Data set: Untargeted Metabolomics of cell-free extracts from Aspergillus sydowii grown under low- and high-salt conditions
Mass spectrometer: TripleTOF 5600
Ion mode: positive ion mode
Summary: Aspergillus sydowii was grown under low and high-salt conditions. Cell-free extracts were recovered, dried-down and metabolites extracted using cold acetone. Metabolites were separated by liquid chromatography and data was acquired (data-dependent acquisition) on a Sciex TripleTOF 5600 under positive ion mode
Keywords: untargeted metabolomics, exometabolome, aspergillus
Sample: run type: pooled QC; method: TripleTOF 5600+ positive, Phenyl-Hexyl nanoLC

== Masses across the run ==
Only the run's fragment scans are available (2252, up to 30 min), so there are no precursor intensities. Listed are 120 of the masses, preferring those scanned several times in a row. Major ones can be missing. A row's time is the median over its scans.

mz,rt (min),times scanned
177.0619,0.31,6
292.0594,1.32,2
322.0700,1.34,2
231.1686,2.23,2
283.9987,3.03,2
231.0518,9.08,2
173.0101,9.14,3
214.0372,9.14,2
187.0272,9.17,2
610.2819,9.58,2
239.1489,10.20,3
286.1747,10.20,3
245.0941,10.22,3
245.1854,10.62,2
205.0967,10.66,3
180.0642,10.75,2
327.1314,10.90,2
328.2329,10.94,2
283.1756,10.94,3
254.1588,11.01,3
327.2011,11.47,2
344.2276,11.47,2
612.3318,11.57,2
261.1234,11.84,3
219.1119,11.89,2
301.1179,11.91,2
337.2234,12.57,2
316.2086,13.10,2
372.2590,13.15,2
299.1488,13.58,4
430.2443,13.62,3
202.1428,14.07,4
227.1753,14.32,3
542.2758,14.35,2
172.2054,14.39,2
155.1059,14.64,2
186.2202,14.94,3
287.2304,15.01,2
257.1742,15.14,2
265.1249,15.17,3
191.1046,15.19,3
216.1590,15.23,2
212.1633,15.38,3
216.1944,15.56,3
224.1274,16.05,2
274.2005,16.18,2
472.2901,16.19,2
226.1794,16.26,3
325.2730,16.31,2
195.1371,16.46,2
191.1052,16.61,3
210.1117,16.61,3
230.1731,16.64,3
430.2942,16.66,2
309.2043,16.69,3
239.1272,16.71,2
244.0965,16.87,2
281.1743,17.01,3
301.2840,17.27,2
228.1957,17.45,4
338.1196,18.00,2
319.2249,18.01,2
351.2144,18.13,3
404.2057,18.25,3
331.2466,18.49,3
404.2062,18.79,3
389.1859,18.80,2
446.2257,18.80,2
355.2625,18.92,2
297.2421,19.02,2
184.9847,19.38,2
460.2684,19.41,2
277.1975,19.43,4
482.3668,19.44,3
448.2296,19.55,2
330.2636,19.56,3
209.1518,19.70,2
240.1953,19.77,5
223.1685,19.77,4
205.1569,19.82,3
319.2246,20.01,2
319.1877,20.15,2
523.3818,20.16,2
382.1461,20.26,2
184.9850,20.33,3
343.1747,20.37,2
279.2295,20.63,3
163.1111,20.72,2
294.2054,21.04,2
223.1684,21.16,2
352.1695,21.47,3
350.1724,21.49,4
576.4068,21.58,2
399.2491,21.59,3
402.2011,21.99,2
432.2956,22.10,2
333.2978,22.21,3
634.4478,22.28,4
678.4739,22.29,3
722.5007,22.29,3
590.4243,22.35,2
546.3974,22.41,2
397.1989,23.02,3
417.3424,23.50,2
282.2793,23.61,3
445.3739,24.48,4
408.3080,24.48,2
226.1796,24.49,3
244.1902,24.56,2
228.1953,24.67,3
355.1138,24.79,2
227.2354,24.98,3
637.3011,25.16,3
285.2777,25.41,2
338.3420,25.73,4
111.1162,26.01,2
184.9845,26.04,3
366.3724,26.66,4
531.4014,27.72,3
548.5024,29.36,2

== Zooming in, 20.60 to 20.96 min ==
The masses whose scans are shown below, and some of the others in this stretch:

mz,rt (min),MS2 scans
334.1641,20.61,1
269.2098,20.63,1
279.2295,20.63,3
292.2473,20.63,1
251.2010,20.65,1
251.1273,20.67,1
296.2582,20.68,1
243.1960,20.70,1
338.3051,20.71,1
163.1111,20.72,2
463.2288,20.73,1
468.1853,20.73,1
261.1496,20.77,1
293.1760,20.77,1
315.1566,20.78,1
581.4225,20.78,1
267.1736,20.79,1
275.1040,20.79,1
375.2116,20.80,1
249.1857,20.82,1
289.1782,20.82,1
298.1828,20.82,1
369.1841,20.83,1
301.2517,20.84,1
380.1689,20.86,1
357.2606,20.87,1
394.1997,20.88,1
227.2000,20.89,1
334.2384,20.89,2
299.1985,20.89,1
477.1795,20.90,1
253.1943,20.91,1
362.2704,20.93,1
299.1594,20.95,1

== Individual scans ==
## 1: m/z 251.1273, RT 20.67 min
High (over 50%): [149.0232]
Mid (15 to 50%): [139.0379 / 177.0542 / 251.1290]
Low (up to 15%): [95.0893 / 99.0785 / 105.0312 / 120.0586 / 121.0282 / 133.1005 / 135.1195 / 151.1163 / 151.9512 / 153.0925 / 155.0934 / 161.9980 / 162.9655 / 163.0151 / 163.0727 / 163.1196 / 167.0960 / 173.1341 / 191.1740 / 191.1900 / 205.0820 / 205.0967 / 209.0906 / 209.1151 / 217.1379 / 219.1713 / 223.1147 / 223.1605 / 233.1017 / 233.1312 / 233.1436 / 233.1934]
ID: C14H19O4+; most likely C14H18O4 as [M+H]+. No structure assigned. Likely class: Benzene and substituted derivatives.
Peak formulas, by exact mass:
- 121.0282 = C7H5O2+
- 139.0379 = C7H7O3+
- 149.0232 = C8H5O3+
- 177.0542 = C10H9O3+
- 251.1290 = C14H19O4+ precursor

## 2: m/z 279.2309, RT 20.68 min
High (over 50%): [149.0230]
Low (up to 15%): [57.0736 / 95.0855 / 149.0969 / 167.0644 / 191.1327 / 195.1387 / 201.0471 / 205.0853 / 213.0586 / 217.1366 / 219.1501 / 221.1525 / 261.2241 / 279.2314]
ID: Ion formula probably C18H31O2+. Another ion of the same compound would help confirm this. Some main peaks are unassigned, so the spectrum may be mixed.

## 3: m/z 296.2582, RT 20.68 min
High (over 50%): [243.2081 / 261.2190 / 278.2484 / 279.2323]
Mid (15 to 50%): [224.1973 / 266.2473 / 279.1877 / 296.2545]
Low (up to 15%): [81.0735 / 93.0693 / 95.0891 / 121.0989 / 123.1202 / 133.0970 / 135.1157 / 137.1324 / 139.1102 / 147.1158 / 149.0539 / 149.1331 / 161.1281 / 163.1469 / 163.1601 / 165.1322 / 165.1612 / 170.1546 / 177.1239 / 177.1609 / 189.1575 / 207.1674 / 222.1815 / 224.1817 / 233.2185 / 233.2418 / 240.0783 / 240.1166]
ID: Composition C18H34NO2+; not identified further.

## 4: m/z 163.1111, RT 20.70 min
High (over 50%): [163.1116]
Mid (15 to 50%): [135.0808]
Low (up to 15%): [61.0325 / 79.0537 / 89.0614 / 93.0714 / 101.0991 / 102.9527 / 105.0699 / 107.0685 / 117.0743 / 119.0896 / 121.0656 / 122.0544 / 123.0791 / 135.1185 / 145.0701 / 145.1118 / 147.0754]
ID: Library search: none. Candidate ion formulas, none certain: C11H15O+ 0.74. If C11H15O+: fragments: 135.0808 C9H11O+, 123.0791 C8H11O+, 121.0656 C8H9O+, 105.0699 C8H9+, 79.0537 C6H7+. Mass differences fit C2H4 to 135.0808, C3H6 to 121.0656.

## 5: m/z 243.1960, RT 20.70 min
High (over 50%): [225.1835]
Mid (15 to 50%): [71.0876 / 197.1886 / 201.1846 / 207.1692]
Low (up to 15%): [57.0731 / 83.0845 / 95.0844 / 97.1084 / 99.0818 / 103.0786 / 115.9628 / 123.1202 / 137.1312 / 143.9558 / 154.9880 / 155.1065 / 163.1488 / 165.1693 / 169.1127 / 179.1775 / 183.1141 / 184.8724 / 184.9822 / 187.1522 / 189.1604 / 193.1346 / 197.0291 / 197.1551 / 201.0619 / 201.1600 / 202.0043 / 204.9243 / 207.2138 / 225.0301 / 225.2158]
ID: C14H27O3+; most likely C14H26O3 as [M+H]+. No structure assigned.
Peak formulas, by exact mass:
- 83.0845 = C6H11+
- 95.0844 = C7H11+
- 99.0818 = C6H11O+
- 137.1312 = C10H17+
- 155.1065 = C9H15O2+
- 163.1488 = C12H19+
- 197.1551 = C12H21O2+
- 197.1886 = C13H25O+
- 201.1846 = C12H25O2+
- 225.1835 = C14H25O2+
Ranked candidates for C14H26O3 [M+H]+:
- 14% 6-Ketomyristic acid, CCCCCCCCC(=O)CCCCC(=O)O
- 12% 4-keto myristic acid, CCCCCCCCCCC(=O)CCC(=O)O
- 10% 3-oxotetradecanoic acid, CCCCCCCCCCCC(=O)CC(=O)O
- 4% 5-oxotetradecanoic acid, CCCCCCCCCC(=O)CCCC(=O)O
- 3% 7-Oxotetradecanoic acid, CCCCCCCC(=O)CCCCCC(=O)O
- 57% none of these

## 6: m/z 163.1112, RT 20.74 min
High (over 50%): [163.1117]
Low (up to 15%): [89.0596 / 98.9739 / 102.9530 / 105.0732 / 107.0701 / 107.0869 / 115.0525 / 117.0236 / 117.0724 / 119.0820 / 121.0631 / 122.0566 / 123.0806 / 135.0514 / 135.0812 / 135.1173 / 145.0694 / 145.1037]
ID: Composition C11H15O+; not identified further. A better scan would help confirm this.
Peak formulas, by exact mass:
- 107.0869 = C8H11+
- 123.0806 = C8H11O+
- 135.0812 = C9H11O+
- 135.1173 = C10H15+
- 163.1117 = C11H15O+ precursor

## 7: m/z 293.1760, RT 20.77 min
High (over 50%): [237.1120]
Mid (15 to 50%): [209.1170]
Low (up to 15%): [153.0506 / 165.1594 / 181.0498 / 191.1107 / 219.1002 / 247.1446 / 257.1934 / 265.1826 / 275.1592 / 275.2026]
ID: Ion formula probably C17H25O4+.
Peak formulas, by exact mass:
- 181.0498 = C9H9O4+
- 209.1170 = C12H17O3+
- 237.1120 = C13H17O4+

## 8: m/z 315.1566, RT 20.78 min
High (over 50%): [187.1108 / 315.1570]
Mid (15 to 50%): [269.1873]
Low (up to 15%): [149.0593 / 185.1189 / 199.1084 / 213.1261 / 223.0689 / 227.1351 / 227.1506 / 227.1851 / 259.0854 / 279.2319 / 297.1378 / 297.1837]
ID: C17H24NaO4+; most likely C17H24O4 as [M+Na]+. No structure assigned. Another ion of the same compound would help confirm this.
Peak formulas, by exact mass:
- 149.0593 = C9H9O2+
- 199.1084 = C12H16NaO+
- 315.1570 = C17H24NaO4+ precursor

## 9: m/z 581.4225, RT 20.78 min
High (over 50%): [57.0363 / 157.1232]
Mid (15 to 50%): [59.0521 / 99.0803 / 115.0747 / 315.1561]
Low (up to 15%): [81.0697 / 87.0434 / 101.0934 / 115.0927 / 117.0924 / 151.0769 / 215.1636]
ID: C30H61O10+; most likely C30H60O10 as [M+H]+. No structure assigned.
Peak formulas, by exact mass:
- 81.0697 = C6H9+
- 99.0803 = C6H11O+
- 115.0747 = C6H11O2+
- 117.0924 = C6H13O2+
- 157.1232 = C9H17O2+
- 215.1636 = C12H23O3+
Ranked candidates:
- 5% C=CCOCC(C)OCC(C)OCC(C)OCC(C)OCC(C)OCC(C)OCC(C)OCC(C)OCC(C)O as [M+H]+ (in silico)
- 5% C=CCOCC(C)OCC(C)OCC(C)OCC(C)O as [2M+H]+
- 4% C=CCOC(C)COC(C)COC(C)COC(C)COC(C)COC(C)COC(C)COC(C)COC(C)CO as [M+H]+ (in silico)
- 86% none of these

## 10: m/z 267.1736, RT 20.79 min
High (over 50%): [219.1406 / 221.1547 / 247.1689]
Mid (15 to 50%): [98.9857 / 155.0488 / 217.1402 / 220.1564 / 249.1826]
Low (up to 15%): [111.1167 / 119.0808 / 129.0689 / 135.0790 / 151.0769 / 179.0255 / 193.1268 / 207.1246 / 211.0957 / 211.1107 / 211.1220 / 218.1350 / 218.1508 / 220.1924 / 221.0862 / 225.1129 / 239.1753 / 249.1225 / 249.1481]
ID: Composition C12H28O4P+; not identified further. Some main peaks are unassigned, so the spectrum may be mixed.

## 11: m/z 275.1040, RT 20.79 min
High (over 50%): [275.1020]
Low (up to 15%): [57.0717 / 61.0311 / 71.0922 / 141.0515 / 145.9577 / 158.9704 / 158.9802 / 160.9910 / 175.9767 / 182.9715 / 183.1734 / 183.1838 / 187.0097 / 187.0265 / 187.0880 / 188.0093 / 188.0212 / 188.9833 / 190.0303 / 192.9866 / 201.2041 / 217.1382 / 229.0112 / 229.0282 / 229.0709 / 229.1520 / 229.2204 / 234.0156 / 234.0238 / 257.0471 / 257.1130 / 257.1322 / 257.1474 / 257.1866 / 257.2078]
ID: Composition C17H16NaO2+; not identified further. Another ion of the same compound would help confirm this.

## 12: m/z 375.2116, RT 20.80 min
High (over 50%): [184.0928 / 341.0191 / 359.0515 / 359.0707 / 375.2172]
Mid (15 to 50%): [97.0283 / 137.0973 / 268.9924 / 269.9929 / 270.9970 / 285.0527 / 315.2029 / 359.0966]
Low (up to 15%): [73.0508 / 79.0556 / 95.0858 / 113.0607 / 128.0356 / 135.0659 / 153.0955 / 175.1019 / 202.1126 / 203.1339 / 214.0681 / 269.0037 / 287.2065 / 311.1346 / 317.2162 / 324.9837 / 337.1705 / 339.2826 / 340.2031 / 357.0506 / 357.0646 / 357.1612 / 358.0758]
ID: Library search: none. No confident formula. By mass alone: 137.0973 C9H13O+, 95.0858 C7H11+, 79.0556 C6H7+.

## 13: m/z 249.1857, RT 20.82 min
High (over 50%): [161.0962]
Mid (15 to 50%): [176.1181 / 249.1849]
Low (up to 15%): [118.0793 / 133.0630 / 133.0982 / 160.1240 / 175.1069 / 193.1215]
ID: C16H25O2+; most likely C16H24O2 as [M+H]+. No structure assigned.
Peak formulas, by exact mass:
- 161.0962 = C11H13O+
- 249.1849 = C16H25O2+ precursor

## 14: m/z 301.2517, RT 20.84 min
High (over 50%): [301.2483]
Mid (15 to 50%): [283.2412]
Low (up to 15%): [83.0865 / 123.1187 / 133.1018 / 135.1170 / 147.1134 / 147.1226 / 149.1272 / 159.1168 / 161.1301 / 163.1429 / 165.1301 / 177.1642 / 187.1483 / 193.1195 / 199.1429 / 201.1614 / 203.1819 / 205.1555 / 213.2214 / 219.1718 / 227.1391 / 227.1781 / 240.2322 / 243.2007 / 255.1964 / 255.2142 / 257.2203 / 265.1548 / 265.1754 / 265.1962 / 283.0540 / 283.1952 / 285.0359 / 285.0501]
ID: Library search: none. Candidate ion formulas, none certain: C21H33O+ 0.89. If C21H33O+: assigned product ions: 283.2412 C21H31+, 227.1781 C17H23+, 213.2214 C14H29O+, 187.1483 C14H19+, 177.1642 C13H21+, 159.1168 C12H15+, 135.1170 C10H15+, 133.1018 C10H13+, 83.0865 C6H11+. Mass differences fit H2O to 283.2412.

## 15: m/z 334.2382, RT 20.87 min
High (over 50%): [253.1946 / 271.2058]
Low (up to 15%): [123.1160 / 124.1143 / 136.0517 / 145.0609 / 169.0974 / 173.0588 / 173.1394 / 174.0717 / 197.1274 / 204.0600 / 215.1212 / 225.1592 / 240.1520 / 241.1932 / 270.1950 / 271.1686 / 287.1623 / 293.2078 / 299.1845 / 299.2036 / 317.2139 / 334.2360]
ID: C20H32NO3+; most likely C20H28O3 as [M+NH4]+. No structure assigned.
Peak formulas, by exact mass:
- 173.0588 = C11H9O2+
- 253.1946 = C19H25+
- 271.2058 = C19H27O+
- 317.2139 = C20H29O3+
- 334.2360 = C20H32NO3+ precursor

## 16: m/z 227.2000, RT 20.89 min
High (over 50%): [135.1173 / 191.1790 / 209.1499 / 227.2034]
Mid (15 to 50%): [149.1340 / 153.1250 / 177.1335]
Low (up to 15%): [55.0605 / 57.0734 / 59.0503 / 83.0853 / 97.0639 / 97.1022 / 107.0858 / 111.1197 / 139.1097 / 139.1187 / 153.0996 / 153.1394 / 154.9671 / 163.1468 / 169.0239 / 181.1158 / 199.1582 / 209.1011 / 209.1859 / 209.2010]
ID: Composition C14H27O2+; not identified further. A better scan would help confirm this.

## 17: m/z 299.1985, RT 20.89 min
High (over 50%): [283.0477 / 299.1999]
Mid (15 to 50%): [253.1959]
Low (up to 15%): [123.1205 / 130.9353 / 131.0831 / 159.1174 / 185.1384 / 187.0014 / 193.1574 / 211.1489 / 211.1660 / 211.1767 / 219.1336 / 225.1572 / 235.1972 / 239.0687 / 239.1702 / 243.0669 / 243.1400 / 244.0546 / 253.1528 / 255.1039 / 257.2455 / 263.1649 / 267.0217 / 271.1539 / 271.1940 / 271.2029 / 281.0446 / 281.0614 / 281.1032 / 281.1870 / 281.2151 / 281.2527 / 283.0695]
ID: Ion formula probably C20H27O2+. Another ion of the same compound would help confirm this.

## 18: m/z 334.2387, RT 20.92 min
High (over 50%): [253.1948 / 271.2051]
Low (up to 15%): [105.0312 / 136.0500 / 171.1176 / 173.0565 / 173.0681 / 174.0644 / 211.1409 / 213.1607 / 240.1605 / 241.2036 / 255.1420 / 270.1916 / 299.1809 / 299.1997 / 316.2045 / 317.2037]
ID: C20H32NO3+; most likely C20H28O3 as [M+NH4]+. No structure assigned.
Peak formulas, by exact mass:
- 253.1948 = C19H25+
- 271.2051 = C19H27O+
- 299.1997 = C20H27O2+

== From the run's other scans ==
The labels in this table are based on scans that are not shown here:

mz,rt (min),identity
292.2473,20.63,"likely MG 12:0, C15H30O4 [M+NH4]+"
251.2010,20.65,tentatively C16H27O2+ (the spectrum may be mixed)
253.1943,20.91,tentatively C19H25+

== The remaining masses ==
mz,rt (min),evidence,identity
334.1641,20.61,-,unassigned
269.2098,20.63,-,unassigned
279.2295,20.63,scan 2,tentatively C18H31O2+ (the spectrum may be mixed)
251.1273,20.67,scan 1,probably C14H18O4 [M+H]+
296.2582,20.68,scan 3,probably C18H34NO2+
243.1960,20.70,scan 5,probably C14H26O3 [M+H]+
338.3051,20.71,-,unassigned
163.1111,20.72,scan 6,probably C11H15O+
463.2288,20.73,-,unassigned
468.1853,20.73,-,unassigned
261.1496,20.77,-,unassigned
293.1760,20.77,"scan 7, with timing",probably [M+H]+ of the molecule that gives 315.1566 (C17H24O4)
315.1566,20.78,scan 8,probably C17H24O4 [M+Na]+
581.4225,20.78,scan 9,probably C30H60O10 [M+H]+
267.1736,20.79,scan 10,probably C12H28O4P+ (the spectrum may be mixed)
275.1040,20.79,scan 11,probably C17H16NaO2+
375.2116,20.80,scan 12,unassigned
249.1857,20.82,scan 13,probably C16H24O2 [M+H]+
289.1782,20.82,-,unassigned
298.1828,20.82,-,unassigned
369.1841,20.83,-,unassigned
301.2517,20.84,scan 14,unassigned
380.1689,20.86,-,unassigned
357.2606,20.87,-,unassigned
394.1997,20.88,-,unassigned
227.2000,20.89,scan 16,probably C14H27O2+
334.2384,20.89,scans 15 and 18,probably C20H28O3 [M+NH4]+
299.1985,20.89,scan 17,tentatively C20H27O2+
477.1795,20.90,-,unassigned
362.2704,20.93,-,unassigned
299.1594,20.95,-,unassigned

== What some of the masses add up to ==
- At 20.78 min, 2 masses probably come from one molecule, C17H24O4: 315.1566 [M+Na]+ and 293.1760 [M+H]+.